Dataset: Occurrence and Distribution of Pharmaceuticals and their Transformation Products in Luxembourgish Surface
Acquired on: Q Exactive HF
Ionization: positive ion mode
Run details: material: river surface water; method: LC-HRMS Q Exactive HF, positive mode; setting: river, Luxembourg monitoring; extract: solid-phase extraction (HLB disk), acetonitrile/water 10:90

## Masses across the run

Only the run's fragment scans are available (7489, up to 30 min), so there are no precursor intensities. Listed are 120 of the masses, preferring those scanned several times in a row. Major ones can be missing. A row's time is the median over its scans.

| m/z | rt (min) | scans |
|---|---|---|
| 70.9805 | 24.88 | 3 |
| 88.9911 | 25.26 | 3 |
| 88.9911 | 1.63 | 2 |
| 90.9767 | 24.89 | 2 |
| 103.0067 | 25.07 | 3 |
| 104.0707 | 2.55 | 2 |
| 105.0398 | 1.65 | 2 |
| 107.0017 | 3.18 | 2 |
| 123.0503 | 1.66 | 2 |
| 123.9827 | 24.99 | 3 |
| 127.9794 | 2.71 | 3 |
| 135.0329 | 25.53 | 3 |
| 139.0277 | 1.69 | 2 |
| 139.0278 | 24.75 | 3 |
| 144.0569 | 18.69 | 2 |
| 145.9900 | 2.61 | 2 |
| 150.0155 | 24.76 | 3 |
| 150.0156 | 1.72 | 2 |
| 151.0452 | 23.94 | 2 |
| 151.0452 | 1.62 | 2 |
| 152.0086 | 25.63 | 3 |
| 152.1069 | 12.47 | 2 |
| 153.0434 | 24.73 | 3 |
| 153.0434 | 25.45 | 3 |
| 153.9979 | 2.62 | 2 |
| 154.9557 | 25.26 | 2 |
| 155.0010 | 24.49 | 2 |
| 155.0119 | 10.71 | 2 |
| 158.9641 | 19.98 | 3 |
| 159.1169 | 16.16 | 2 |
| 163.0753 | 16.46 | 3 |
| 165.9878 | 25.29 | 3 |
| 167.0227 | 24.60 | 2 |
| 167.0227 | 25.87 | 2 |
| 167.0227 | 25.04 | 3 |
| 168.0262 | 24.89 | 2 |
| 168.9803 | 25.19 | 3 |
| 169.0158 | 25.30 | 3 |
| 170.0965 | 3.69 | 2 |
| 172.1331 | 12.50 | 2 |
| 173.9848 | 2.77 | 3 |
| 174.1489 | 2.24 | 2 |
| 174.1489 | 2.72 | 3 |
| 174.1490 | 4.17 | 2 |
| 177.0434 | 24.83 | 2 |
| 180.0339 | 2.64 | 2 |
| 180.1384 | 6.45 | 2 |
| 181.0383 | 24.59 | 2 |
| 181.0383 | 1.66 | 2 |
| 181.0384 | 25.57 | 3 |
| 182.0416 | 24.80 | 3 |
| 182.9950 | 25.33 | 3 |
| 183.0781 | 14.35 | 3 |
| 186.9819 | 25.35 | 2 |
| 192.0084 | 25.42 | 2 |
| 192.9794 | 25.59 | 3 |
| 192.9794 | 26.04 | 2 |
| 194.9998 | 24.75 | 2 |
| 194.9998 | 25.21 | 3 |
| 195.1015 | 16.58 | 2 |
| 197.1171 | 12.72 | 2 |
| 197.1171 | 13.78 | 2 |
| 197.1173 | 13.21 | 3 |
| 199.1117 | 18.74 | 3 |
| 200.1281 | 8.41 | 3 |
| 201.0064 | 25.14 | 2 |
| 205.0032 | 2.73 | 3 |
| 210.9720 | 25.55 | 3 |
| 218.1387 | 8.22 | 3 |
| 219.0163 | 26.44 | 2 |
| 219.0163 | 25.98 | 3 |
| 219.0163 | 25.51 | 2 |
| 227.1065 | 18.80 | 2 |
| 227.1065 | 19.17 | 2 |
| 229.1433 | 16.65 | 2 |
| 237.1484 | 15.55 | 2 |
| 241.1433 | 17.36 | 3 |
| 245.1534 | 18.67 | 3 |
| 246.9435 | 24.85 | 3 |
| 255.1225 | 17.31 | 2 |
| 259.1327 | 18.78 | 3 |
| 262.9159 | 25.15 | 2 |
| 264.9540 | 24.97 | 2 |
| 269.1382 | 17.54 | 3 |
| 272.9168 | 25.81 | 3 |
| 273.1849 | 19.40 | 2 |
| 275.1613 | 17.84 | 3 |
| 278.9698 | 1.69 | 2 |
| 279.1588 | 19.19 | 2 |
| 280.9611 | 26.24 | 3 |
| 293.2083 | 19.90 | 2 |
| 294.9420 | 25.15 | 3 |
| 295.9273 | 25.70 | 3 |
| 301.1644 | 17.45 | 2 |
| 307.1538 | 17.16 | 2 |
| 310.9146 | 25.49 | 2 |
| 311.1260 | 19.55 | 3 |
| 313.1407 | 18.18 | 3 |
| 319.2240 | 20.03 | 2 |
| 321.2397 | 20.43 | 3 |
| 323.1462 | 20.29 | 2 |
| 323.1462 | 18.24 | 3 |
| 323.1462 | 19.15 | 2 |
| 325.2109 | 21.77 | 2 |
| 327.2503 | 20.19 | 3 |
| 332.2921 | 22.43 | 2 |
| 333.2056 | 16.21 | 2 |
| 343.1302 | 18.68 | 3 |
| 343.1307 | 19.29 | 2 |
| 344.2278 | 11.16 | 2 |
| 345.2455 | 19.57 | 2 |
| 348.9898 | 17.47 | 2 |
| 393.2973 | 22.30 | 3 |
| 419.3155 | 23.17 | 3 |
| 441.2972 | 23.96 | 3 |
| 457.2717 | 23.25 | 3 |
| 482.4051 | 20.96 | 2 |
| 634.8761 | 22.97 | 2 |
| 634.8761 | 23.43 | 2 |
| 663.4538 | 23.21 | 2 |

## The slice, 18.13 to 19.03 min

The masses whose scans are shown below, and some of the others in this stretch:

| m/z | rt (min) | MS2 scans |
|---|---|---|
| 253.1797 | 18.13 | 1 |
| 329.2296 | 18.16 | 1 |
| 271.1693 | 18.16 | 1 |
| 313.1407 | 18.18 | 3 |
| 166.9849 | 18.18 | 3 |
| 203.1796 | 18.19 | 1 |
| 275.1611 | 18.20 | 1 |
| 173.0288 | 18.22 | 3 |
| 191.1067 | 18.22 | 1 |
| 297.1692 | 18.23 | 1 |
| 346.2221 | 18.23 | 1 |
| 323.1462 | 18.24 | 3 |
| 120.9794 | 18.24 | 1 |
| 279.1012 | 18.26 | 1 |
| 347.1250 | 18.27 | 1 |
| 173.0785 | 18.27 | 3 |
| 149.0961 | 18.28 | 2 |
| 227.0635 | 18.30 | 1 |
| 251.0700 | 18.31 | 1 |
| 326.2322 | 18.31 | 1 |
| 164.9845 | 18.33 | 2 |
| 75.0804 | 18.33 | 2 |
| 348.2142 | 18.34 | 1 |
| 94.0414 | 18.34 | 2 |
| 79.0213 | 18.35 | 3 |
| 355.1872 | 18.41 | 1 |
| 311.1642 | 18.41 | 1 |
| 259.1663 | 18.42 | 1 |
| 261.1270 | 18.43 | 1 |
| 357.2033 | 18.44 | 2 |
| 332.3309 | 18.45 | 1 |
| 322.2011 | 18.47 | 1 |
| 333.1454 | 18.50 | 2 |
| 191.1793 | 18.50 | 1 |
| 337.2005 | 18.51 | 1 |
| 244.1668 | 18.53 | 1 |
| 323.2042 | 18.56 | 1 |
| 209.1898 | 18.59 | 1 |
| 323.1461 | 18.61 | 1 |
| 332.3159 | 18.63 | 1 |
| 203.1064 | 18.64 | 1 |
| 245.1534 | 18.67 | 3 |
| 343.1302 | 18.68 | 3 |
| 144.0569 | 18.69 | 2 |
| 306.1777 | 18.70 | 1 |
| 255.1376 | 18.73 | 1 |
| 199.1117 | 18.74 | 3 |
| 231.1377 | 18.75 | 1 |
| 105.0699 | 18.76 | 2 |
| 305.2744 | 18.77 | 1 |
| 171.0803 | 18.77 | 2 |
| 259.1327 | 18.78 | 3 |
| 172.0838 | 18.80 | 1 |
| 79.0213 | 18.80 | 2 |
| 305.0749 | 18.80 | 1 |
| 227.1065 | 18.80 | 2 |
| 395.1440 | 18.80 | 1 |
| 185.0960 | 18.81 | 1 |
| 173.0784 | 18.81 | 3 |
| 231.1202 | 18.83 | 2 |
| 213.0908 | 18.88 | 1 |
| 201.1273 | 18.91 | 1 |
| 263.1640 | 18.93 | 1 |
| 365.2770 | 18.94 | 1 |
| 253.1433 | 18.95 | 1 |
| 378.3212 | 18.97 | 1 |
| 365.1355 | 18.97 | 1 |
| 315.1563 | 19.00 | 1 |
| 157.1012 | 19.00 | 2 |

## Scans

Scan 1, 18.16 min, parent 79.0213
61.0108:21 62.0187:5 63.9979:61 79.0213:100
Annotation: Dimethyl sulfoxide, C[S+](C)[O-]; C2H6OS, [M+H]+. No standard was run.
Ranked candidates for C2H6OS [M+H]+: Dimethyl sulfoxide, C[S+](C)[O-]: 0.90 | other: 0.10
Assigned peaks: m/z 61.0108 C2H5S+ (H2O lost) | m/z 79.0213 precursor

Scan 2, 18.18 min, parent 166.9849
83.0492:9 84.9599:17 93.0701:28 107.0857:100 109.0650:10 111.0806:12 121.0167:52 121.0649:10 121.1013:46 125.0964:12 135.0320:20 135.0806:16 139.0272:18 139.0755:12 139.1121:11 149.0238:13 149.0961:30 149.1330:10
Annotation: Reads as inorganic or metal-containing ion. A better scan would help confirm this.

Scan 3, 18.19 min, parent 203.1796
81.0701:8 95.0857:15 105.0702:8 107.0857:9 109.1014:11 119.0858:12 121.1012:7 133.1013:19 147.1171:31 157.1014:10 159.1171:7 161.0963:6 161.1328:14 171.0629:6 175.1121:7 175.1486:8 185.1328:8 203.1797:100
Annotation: Composition C15H23+; not identified further.
Assigned peaks: m/z 81.0701 C6H9+ | m/z 95.0857 C7H11+ | m/z 105.0702 C8H9+ (C7H14 lost) | m/z 107.0857 C8H11+ (C7H12 lost) | m/z 109.1014 C8H13+ (C7H10 lost) | m/z 119.0858 C9H11+ (C6H12 lost) | m/z 121.1012 C9H13+ (C6H10 lost) | m/z 133.1013 C10H13+ (C5H10 lost) | m/z 147.1171 C11H15+ (C4H8 lost) | m/z 159.1171 C12H15+ (C3H8 lost) | m/z 161.1328 C12H17+ (C3H6 lost) | m/z 175.1486 C13H19+ (C2H4 lost) | m/z 203.1797 precursor

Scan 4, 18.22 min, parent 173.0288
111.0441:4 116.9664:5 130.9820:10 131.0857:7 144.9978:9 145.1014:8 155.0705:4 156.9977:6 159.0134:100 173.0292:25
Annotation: No formula scored well. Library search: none.

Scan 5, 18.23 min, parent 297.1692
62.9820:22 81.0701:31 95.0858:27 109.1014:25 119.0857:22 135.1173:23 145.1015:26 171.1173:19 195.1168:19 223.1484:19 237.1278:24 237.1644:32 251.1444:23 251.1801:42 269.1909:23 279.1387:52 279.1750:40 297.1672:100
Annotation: Best ion formula, uncertain: C16H25O5+. This ion alone may not settle the call.

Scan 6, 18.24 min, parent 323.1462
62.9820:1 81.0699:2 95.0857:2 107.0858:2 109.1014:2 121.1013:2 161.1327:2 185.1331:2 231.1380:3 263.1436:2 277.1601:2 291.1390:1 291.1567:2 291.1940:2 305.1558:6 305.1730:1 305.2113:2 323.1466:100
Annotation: Ion C15H24NaO6+, likely [M+Na]+ of C15H24O6; structure open.
Assigned peaks: m/z 81.0699 C6H9+ | m/z 95.0857 C7H11+ | m/z 107.0858 C8H11+ | m/z 109.1014 C8H13+ | m/z 121.1013 C9H13+ | m/z 161.1327 C12H17+ | m/z 185.1331 C14H17+ | m/z 231.1380 C15H19O2+ | m/z 323.1466 precursor

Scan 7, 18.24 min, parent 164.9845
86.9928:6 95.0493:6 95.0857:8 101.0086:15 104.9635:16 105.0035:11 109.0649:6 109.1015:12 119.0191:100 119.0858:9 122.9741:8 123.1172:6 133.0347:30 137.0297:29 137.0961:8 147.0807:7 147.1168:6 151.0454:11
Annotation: Mass differences fit C2H4O2 to 104.9635. No formula scored well. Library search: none.

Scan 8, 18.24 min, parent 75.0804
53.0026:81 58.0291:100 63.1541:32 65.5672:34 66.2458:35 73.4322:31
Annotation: Ion C4H11O+, likely [M+H]+ of C4H10O; structure open.

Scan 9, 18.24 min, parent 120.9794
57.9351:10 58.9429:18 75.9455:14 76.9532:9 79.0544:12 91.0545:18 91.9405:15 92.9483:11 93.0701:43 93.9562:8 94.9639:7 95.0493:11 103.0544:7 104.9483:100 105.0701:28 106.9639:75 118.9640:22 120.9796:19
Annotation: Reads as inorganic or metal-containing ion.

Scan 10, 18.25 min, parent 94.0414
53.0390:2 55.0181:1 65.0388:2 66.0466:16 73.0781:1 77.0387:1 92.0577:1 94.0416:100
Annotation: Mass differences fit CO to 66.0466. Small ions: 77.0387 C6H5+, 65.0388 C5H5+, 53.0390 C4H5+. No formula scored well. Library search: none.

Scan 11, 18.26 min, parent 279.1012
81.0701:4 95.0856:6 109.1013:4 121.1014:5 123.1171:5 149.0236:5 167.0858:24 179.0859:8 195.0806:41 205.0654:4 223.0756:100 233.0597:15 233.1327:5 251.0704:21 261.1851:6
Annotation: Ion C18H15O3+, likely [M+H]+ of C18H14O3; structure open.
Ranked candidates: 2-ethoxy-3-phenylnaphthalene-1,4-dione, CCOC1=C(c2ccccc2)C(=O)c2ccccc2C1=O as [M+H]+: 0.49 | 2-ethoxy-6-phenylnaphthalene-1,4-dione, CCOC1=CC(=O)c2cc(-c3ccccc3)ccc2C1=O as [M+H]+: 0.07 | ethyl 2-[3-(2-hydroxyphenyl)prop-2-enoyl]benzoate, CCOC(=O)c1ccccc1C(=O)C=Cc1ccccc1O as [M+H-H2O]+: 0.04 | CCOC1=C(c2ccccc2)C(=O)C(=O)c2ccccc21 as [M+H]+ (in silico): 0.03 | other: 0.37
Assigned peaks: m/z 81.0701 C6H9+ | m/z 149.0236 C8H5O3+ | m/z 167.0858 C13H11+ | m/z 179.0859 C14H11+ | m/z 195.0806 C14H11O+ (C4H4O2 lost) | m/z 205.0654 C15H9O+ (C3H6O2 lost) | m/z 223.0756 C15H11O2+ (C3H4O lost) | m/z 233.0597 C16H9O2+ (C2H6O lost) | m/z 251.0704 C16H11O3+ (C2H4 lost)

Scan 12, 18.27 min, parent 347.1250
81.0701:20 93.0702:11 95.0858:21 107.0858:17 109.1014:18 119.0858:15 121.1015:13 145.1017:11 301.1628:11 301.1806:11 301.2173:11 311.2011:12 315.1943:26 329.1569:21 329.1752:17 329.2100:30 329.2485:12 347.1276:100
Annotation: Composition C20H20NaO4+; not identified further. This ion alone may not settle the call.
Assigned peaks: m/z 81.0701 C6H9+ | m/z 93.0702 C7H9+ | m/z 95.0858 C7H11+ | m/z 107.0858 C8H11+ | m/z 109.1014 C8H13+ | m/z 119.0858 C9H11+ | m/z 121.1015 C9H13+ | m/z 145.1017 C11H13+ | m/z 347.1276 precursor

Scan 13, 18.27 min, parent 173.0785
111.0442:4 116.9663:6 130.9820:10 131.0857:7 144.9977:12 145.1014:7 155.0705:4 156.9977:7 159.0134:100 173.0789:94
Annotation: Best ion formula, uncertain: C6H14NaO4+. This ion alone may not settle the call.

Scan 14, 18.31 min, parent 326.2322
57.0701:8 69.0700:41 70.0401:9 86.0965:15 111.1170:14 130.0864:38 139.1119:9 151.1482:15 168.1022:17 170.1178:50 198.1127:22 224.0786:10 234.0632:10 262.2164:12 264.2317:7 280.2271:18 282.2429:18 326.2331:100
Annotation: Composition C18H32NO4+; not identified further.
Assigned peaks: m/z 57.0701 C4H9+ | m/z 69.0700 C5H9+ | m/z 86.0965 C5H12N+ | m/z 111.1170 C8H15+ | m/z 130.0864 C6H12NO2+ | m/z 139.1119 C9H15O+ | m/z 151.1482 C11H19+ | m/z 168.1022 C9H14NO2+ | m/z 170.1178 C9H16NO2+ | m/z 198.1127 C10H16NO3+ | m/z 262.2164 C17H28NO+ (CH2O2 + H2O lost) | m/z 264.2317 C17H30NO+ (CH2O3 lost) | m/z 280.2271 C17H30NO2+ (CH2O2 lost) | m/z 282.2429 C17H32NO2+ (CO2 lost) | m/z 326.2331 precursor

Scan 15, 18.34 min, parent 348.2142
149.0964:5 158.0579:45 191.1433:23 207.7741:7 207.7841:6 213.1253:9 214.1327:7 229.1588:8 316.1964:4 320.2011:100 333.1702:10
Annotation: Composition C18H31NNaO4+; not identified further. This ion alone may not settle the call.

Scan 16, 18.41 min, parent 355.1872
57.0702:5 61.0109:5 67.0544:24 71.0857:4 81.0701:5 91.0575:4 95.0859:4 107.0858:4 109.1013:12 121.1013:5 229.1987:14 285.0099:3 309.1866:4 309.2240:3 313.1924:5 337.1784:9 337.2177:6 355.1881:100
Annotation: Ion C20H28NaO4+, likely [M+Na]+ of C20H28O4; structure open.
Assigned peaks: m/z 57.0702 C4H9+ | m/z 67.0544 C5H7+ | m/z 71.0857 C5H11+ | m/z 81.0701 C6H9+ | m/z 95.0859 C7H11+ | m/z 107.0858 C8H11+ | m/z 109.1013 C8H13+ | m/z 121.1013 C9H13+ | m/z 337.1784 C20H26NaO3+ (H2O lost) | m/z 355.1881 precursor

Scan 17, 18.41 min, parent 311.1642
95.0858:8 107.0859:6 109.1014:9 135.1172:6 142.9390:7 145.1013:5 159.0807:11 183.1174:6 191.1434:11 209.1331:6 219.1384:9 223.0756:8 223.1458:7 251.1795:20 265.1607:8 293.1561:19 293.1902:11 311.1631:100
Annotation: Composition C20H23O3+; not identified further.
Assigned peaks: m/z 95.0858 C7H11+ | m/z 107.0859 C8H11+ | m/z 109.1014 C8H13+ | m/z 135.1172 C10H15+ | m/z 145.1013 C11H13+ | m/z 159.0807 C11H11O+ | m/z 183.1174 C14H15+ | m/z 191.1434 C13H19O+ | m/z 209.1331 C16H17+ | m/z 219.1384 C14H19O2+ (C6H4O lost) | m/z 223.0756 C15H11O2+ (C5H12O lost) | m/z 311.1631 precursor

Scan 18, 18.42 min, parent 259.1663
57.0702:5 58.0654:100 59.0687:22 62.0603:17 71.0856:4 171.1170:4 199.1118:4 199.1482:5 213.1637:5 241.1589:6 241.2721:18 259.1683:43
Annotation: Best ion formula, uncertain: C15H24NaO2+. This ion alone may not settle the call.

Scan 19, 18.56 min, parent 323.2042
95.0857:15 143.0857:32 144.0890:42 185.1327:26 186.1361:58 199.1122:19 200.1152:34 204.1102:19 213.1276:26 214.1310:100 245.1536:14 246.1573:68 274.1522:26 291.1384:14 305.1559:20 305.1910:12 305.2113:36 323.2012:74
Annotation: Small ions: 95.0857 C7H11+. No formula scored well. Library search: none.

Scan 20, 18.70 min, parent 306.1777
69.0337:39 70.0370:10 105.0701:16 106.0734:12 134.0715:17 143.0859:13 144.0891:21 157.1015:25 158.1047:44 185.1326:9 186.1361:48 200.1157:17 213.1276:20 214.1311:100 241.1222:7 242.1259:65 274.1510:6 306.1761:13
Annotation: Best ion formula, uncertain: C18H25O4+. What was isolated is the M+1 isotope of that ion.

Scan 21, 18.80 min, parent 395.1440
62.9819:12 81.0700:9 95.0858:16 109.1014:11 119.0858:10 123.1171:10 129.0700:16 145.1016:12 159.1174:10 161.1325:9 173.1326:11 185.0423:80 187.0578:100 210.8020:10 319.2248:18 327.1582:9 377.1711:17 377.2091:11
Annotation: Small ions: 173.1326 C13H17+, 161.1325 C12H17+, 159.1174 C12H15+, 145.1016 C11H13+, 129.0700 C10H9+, 123.1171 C9H15+, 119.0858 C9H11+, 109.1014 C8H13+, 95.0858 C7H11+, 81.0700 C6H9+. No formula scored well. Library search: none.

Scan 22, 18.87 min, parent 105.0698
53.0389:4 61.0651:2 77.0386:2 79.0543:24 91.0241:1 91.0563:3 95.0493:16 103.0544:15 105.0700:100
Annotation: Composition C8H9+; not identified further.

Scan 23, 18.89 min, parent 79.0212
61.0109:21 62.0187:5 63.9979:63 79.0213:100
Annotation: Dimethyl sulfoxide, C[S+](C)[O-]; C2H6OS, [M+H]+. No standard was run.
Ranked candidates for C2H6OS [M+H]+: Dimethyl sulfoxide, C[S+](C)[O-]: 0.90 | other: 0.10
Assigned peaks: m/z 61.0109 C2H5S+ (H2O lost) | m/z 79.0213 precursor

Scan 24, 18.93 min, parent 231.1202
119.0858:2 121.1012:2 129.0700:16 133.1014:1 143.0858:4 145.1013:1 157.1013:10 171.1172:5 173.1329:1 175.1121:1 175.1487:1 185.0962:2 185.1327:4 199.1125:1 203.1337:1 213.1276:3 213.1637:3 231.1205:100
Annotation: Ranked ion formulas (unconfirmed): C15H19S+, score 0.60. Under C15H19S+: assigned ions: 185.1327 C14H17+, 173.1329 C13H17+, 171.1172 C13H15+, 157.1013 C12H13+, 145.1013 C11H13+, 143.0858 C11H11+, 133.1014 C10H13+, 129.0700 C10H9+, 121.1012 C9H13+, 119.0858 C9H11+. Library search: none.

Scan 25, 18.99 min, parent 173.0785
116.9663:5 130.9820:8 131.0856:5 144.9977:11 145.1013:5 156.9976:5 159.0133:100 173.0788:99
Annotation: Best ion formula, uncertain: C6H14NaO4+. This ion alone may not settle the call.

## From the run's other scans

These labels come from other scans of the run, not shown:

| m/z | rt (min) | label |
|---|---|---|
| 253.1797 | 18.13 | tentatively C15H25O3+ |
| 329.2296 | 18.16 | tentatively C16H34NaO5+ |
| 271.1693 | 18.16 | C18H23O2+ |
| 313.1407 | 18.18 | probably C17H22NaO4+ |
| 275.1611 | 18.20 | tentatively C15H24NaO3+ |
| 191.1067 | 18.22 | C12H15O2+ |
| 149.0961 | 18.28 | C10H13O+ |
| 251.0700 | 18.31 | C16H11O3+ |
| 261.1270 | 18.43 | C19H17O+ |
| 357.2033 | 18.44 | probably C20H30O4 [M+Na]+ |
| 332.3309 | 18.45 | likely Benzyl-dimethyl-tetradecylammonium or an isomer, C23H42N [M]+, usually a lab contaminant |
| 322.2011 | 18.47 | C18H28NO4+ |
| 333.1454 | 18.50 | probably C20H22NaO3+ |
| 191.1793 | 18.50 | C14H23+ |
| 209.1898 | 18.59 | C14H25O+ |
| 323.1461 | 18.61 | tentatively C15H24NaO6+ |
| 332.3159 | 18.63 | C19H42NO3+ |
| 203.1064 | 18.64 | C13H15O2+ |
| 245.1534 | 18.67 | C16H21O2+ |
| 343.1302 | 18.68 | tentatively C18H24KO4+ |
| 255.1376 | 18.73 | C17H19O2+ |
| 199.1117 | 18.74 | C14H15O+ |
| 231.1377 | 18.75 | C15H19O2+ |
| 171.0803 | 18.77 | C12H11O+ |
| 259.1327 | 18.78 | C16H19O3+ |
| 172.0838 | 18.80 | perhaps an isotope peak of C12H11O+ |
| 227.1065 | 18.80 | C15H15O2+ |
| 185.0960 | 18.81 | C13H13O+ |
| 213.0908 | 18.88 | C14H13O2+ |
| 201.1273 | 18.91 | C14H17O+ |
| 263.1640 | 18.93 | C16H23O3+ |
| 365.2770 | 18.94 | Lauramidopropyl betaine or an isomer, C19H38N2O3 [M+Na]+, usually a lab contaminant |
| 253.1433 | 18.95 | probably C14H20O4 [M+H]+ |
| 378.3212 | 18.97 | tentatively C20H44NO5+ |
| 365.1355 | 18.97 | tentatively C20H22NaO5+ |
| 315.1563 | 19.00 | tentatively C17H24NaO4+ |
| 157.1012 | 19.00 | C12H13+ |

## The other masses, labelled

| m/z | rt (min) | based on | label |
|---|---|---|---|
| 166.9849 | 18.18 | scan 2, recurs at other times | probably an inorganic or metal-containing ion (perhaps background, or a peak's tail) |
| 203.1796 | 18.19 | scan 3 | C15H23+ |
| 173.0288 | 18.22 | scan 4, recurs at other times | unlabelled (perhaps background, or a peak's tail) |
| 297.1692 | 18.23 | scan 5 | tentatively C16H25O5+ |
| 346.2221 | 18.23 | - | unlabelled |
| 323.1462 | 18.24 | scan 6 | probably C15H24O6 [M+Na]+ |
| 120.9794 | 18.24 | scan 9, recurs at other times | probably an inorganic or metal-containing ion (perhaps background, or a peak's tail) |
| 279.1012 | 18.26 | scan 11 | probably C18H14O3 [M+H]+ |
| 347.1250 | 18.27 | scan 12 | probably C20H20NaO4+ |
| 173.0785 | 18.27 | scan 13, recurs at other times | tentatively C6H14NaO4+ (perhaps background, or a peak's tail) |
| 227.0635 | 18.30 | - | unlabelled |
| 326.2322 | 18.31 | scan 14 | C18H32NO4+ |
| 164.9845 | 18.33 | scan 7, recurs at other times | unlabelled (perhaps background, or a peak's tail) |
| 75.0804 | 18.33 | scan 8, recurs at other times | probably C4H10O [M+H]+ (perhaps background, or a peak's tail) |
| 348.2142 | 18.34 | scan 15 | probably C18H31NNaO4+ |
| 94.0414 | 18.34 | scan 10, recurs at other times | unlabelled (perhaps background, or a peak's tail) |
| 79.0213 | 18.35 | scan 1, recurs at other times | Dimethyl sulfoxide, C2H6OS [M+H]+, usually a lab contaminant (perhaps background, or a peak's tail) |
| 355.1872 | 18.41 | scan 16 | probably C20H28O4 [M+Na]+ |
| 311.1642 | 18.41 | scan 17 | C20H23O3+ |
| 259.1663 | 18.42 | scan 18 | tentatively C15H24NaO2+ |
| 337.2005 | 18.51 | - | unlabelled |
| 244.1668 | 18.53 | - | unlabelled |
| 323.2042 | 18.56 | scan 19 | unlabelled |
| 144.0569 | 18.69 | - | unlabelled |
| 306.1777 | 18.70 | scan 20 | perhaps an isotope peak of C18H25O4+ |
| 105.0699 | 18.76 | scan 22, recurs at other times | probably C8H9+ (perhaps background, or a peak's tail) |
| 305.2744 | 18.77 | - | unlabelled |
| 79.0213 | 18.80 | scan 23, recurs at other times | Dimethyl sulfoxide, C2H6OS [M+H]+, usually a lab contaminant (perhaps background, or a peak's tail) |
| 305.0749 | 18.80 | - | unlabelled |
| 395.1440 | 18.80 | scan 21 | unlabelled |
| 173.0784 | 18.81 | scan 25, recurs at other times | tentatively C6H14NaO4+ (perhaps background, or a peak's tail) |
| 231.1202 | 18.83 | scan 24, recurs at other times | unlabelled (perhaps background, or a peak's tail) |